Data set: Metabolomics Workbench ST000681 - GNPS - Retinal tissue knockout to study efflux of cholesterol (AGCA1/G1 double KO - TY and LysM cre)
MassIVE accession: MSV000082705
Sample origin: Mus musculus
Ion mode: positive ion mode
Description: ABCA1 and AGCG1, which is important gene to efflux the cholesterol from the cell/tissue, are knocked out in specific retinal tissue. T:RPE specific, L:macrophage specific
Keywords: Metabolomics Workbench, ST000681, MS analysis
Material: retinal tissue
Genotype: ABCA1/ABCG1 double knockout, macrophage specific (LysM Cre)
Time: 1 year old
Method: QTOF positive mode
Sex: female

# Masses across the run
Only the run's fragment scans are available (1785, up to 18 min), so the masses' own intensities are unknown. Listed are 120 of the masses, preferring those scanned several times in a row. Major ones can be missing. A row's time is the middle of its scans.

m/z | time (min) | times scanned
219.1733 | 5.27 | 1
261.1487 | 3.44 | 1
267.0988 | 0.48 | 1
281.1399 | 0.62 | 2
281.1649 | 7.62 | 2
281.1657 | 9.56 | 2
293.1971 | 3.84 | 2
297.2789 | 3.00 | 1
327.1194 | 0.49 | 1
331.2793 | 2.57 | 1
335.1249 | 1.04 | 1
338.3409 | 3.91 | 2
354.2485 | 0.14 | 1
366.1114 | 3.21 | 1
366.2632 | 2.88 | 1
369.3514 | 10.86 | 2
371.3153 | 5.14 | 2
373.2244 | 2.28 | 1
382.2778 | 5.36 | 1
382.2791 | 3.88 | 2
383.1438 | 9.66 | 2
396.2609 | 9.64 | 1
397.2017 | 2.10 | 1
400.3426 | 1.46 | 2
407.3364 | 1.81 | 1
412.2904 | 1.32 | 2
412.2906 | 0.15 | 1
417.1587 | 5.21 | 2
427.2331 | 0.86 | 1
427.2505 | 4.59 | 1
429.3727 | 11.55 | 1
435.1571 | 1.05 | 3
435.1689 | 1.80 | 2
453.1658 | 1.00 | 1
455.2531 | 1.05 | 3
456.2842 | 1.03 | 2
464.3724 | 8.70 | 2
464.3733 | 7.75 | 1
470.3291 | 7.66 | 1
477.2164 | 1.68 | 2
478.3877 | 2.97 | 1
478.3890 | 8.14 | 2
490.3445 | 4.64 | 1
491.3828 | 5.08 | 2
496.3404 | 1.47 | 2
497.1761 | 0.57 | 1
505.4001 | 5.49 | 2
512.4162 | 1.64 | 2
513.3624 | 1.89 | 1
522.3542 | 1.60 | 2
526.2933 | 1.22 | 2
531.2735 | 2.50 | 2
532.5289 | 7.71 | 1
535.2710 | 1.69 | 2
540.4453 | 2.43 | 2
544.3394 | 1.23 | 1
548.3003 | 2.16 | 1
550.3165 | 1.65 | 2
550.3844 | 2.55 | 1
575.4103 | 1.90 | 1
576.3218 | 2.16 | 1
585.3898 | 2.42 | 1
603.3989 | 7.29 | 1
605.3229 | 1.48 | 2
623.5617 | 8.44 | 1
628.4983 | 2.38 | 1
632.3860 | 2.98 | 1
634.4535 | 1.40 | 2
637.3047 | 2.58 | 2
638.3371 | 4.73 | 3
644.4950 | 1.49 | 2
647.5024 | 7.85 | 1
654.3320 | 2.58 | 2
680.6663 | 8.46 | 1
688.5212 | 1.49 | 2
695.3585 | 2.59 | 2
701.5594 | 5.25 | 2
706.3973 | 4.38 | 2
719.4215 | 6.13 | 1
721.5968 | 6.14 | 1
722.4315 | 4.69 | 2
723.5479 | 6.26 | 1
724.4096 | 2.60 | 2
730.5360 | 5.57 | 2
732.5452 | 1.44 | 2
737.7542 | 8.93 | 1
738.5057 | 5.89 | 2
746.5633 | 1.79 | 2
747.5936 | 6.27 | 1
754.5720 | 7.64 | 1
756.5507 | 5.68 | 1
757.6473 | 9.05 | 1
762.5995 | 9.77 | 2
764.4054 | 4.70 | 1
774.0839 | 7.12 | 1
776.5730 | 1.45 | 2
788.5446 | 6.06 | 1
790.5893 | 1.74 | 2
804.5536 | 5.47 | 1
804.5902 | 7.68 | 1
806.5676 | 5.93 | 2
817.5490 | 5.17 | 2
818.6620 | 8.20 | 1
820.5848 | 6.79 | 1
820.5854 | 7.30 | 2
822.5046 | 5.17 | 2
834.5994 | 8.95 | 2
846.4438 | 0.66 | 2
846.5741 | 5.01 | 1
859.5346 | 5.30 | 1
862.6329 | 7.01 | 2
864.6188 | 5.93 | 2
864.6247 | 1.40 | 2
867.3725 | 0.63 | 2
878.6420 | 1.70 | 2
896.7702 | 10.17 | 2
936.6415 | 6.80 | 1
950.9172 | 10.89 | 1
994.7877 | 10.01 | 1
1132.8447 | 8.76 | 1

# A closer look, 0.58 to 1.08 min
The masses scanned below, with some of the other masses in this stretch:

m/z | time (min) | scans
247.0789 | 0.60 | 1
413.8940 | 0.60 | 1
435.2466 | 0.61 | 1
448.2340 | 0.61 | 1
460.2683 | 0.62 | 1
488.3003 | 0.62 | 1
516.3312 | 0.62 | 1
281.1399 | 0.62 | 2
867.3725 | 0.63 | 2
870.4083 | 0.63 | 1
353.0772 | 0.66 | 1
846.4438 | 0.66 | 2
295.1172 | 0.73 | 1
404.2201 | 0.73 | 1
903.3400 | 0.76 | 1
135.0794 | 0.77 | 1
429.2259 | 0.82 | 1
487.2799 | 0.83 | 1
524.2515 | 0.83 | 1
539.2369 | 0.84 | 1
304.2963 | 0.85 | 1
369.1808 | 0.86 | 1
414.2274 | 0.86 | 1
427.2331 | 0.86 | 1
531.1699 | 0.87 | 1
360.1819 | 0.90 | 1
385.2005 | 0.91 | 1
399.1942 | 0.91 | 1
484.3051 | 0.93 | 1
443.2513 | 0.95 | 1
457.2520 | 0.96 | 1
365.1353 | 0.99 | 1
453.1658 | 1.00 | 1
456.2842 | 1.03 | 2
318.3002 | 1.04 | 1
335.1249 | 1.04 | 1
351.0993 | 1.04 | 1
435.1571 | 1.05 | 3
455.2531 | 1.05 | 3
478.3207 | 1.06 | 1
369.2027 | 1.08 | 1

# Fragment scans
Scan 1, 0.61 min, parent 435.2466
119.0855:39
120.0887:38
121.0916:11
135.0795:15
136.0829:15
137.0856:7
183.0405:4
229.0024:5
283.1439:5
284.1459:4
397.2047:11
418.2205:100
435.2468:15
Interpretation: Losses from the precursor: NH3 to 418.2205. Fragments with one fitting formula: 119.0855 C9H11+.

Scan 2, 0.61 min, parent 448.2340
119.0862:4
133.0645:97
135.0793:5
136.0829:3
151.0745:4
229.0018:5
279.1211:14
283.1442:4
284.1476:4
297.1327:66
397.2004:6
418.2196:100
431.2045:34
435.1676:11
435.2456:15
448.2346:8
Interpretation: Ion formula probably C24H34NO7+. This scan alone may not settle the call.
Annotated peaks: m/z 133.0645 C9H9O+ | m/z 135.0793 C9H11O+ | m/z 279.1211 C15H19O5+ | m/z 297.1327 C15H21O6+ | m/z 418.2196 C23H32NO6+ | m/z 431.2045 C24H31O7+ | m/z 448.2346 C24H34NO7+ precursor

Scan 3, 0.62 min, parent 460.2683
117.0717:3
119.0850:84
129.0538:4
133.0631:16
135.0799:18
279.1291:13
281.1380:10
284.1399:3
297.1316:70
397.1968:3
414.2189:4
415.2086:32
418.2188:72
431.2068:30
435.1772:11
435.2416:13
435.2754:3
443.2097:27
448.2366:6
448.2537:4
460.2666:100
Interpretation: Losses from the precursor: C3H6 to 418.2188, C2H7N to 415.2086. Fragments with one fitting formula: 119.0850 C9H11+.

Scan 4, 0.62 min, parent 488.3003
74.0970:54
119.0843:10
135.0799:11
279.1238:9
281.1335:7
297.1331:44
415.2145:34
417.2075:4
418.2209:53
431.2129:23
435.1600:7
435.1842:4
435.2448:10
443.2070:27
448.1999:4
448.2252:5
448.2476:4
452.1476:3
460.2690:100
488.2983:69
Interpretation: Candidate ion formulas, none certain: C28H42NO6+ 0.45. Losses from the precursor: C2H4 to 460.2690. Fragments with one fitting formula: 74.0970 C4H12N+.

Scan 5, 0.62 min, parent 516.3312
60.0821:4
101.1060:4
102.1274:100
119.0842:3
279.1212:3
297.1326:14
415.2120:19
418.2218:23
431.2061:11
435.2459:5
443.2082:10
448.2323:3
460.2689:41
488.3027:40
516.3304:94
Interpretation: Candidate ion formulas, none certain: C30H46NO6+ 0.42. Losses from the precursor: C4H8 to 460.2689. Fragments with one fitting formula: 102.1274 C6H16N+.

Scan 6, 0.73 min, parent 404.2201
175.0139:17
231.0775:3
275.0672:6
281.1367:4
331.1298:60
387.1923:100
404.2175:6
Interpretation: Likely metal adduct ion.

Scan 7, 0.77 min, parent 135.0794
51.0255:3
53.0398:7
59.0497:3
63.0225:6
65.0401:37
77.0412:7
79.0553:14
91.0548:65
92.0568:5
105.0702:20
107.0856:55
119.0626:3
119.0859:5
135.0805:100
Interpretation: Fragments with one fitting formula: 119.0859 C9H11+, 107.0856 C8H11+, 105.0702 C8H9+, 91.0548 C7H7+, 63.0225 C5H3+.

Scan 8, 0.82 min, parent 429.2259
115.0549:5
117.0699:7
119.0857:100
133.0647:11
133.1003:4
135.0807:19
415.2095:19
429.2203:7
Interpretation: Ion formula probably C25H33O6+.
Ranked candidates for C25H32O6 [M+H]+: 0.09 Cc1ccc(C2OC3COC(c4ccc(C(C)C)cc4)OC3C(C(O)CO)O2)cc1C | 0.05 Cc1ccc(C2OCC3OC(c4ccc(C(C)C)cc4)OC(C(O)CO)C3O2)cc1C | 0.86 something else
Annotated peaks: m/z 115.0549 C9H7+ | m/z 117.0699 C9H9+ | m/z 119.0857 C9H11+ | m/z 133.0647 C9H9O+ | m/z 133.1003 C10H13+ | m/z 135.0807 C9H11O+ | m/z 415.2095 C24H31O6+

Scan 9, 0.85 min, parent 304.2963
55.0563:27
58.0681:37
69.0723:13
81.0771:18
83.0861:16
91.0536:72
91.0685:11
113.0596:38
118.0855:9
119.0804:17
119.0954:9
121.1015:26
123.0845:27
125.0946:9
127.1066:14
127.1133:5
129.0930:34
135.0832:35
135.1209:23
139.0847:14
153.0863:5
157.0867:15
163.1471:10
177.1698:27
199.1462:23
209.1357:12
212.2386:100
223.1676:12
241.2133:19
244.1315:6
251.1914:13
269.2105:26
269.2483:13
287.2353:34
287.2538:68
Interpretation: Fragments with one fitting formula: 119.0804 C4H11N2O2+, 118.0855 C5H12NO2+, 91.0536 C7H7+, 83.0861 C6H11+.

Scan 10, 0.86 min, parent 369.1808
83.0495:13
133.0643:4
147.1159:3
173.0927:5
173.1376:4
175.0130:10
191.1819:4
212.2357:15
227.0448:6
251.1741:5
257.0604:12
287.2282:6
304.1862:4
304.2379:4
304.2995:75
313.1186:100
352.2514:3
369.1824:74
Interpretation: Ion formula probably C21H25N2O4+. This scan alone may not settle the call.
Annotated peaks: m/z 83.0495 C5H7O+ | m/z 133.0643 C9H9O+ | m/z 173.0927 C7H13N2O3+ | m/z 227.0448 C12H7N2O3+ | m/z 313.1186 C17H17N2O4+ | m/z 369.1824 C21H25N2O4+ precursor

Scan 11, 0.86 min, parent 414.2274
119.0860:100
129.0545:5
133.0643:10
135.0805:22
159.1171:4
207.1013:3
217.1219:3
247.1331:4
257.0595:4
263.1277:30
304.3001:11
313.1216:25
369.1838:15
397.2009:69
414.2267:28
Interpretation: Ion C24H32NO5+, likely [M+NH4]+ of C24H28O5; structure open.
Annotated peaks: m/z 119.0860 C9H11+ | m/z 129.0545 C6H9O3+ | m/z 133.0643 C9H9O+ | m/z 135.0805 C9H11O+ | m/z 263.1277 C15H19O4+ | m/z 397.2009 C24H29O5+ | m/z 414.2267 C24H32NO5+ precursor

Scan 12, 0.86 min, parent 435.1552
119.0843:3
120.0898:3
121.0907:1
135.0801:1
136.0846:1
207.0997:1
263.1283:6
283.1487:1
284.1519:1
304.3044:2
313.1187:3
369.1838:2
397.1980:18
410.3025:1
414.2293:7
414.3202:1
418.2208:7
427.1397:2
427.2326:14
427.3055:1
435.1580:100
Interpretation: Ion formula probably C24H28KO5+. Another ion of the same compound would help confirm this.

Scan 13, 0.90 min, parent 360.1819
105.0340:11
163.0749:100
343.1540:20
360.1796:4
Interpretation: Tentatively Di(propylene glycol) dibenzoate, CC(COCC(C)OC(=O)c1ccccc1)OC(=O)c1ccccc1 or a related isomer (C20H22O5, [M+NH4]+).
Ranked candidates for C20H22O5 [M+NH4]+: 0.40 Di(propylene glycol) dibenzoate, CC(COCC(C)OC(=O)c1ccccc1)OC(=O)c1ccccc1 | 0.08 3-(3-benzoyloxypropoxy)propyl benzoate, O=C(OCCCOCCCOC(=O)c1ccccc1)c1ccccc1 | 0.04 2-(2-benzoyloxypropoxy)propyl benzoate, CC(COC(=O)c1ccccc1)OCC(C)OC(=O)c1ccccc1 | 0.03 2-(1-benzoyloxypropan-2-yloxy)propyl benzoate, CC(COC(=O)c1ccccc1)OC(C)COC(=O)c1ccccc1 | 0.45 something else
Annotated peaks: m/z 105.0340 C7H5O+ | m/z 163.0749 C10H11O2+ | m/z 343.1540 C20H23O5+ | m/z 360.1796 C20H26NO5+ precursor

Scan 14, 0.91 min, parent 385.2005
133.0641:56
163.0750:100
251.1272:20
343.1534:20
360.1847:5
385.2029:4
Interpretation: Candidate ion formulas, none certain: C23H29O5+ 0.72. Assuming C23H29O5+: fragment formulas: 343.1534 C20H23O5+, 251.1272 C14H19O4+, 163.0750 C10H11O2+, 133.0641 C9H9O+. Losses from the precursor: C3H6 to 343.1534.

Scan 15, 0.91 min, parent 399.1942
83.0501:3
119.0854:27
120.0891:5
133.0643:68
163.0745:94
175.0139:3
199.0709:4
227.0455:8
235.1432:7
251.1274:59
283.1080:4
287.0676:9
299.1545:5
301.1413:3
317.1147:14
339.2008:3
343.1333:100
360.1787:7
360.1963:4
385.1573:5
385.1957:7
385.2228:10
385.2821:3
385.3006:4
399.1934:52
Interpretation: Candidate ion formulas, none certain: C19H31N2O5S+ 0.12; C22H28ClN4O+ 0.09. Fragments with one fitting formula: 119.0854 C9H11+.

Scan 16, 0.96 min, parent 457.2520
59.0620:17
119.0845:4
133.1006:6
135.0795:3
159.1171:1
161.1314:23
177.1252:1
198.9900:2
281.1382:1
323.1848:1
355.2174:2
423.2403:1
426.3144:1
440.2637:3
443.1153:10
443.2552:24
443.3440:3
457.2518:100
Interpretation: Fragments with one fitting formula: 159.1171 C12H15+, 133.1006 C10H13+.

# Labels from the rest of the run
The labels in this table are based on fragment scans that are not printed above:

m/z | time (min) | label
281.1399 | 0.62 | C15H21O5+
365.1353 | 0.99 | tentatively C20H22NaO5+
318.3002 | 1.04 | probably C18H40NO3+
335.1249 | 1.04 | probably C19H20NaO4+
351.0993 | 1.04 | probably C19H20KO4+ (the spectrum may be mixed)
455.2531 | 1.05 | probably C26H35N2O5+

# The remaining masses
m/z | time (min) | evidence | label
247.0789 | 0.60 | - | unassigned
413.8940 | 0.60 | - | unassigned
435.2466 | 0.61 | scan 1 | unassigned
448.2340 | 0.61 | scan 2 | tentatively C24H34NO7+
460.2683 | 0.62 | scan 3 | unassigned
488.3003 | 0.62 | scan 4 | unassigned
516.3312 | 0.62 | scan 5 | unassigned
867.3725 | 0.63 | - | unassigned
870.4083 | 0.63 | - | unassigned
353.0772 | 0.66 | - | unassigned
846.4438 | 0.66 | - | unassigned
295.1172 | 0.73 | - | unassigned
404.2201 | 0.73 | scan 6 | probably a metal adduct ion
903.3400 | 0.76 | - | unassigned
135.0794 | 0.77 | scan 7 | unassigned
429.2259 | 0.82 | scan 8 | tentatively C25H33O6+
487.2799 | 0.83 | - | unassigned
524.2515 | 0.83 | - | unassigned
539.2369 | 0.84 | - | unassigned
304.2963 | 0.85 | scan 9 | unassigned
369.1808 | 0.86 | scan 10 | tentatively C21H25N2O4+
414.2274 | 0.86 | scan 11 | probably C24H28O5 [M+NH4]+
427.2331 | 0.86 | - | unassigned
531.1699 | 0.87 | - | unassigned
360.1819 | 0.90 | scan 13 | tentatively Di(propylene glycol) dibenzoate or an isomer, C20H22O5 [M+NH4]+, usually a lab contaminant
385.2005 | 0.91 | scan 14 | unassigned
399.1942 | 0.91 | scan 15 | unassigned
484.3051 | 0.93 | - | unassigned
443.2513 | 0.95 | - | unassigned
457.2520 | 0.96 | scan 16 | unassigned
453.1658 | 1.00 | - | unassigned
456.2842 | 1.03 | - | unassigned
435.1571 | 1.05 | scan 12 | tentatively C24H28KO5+
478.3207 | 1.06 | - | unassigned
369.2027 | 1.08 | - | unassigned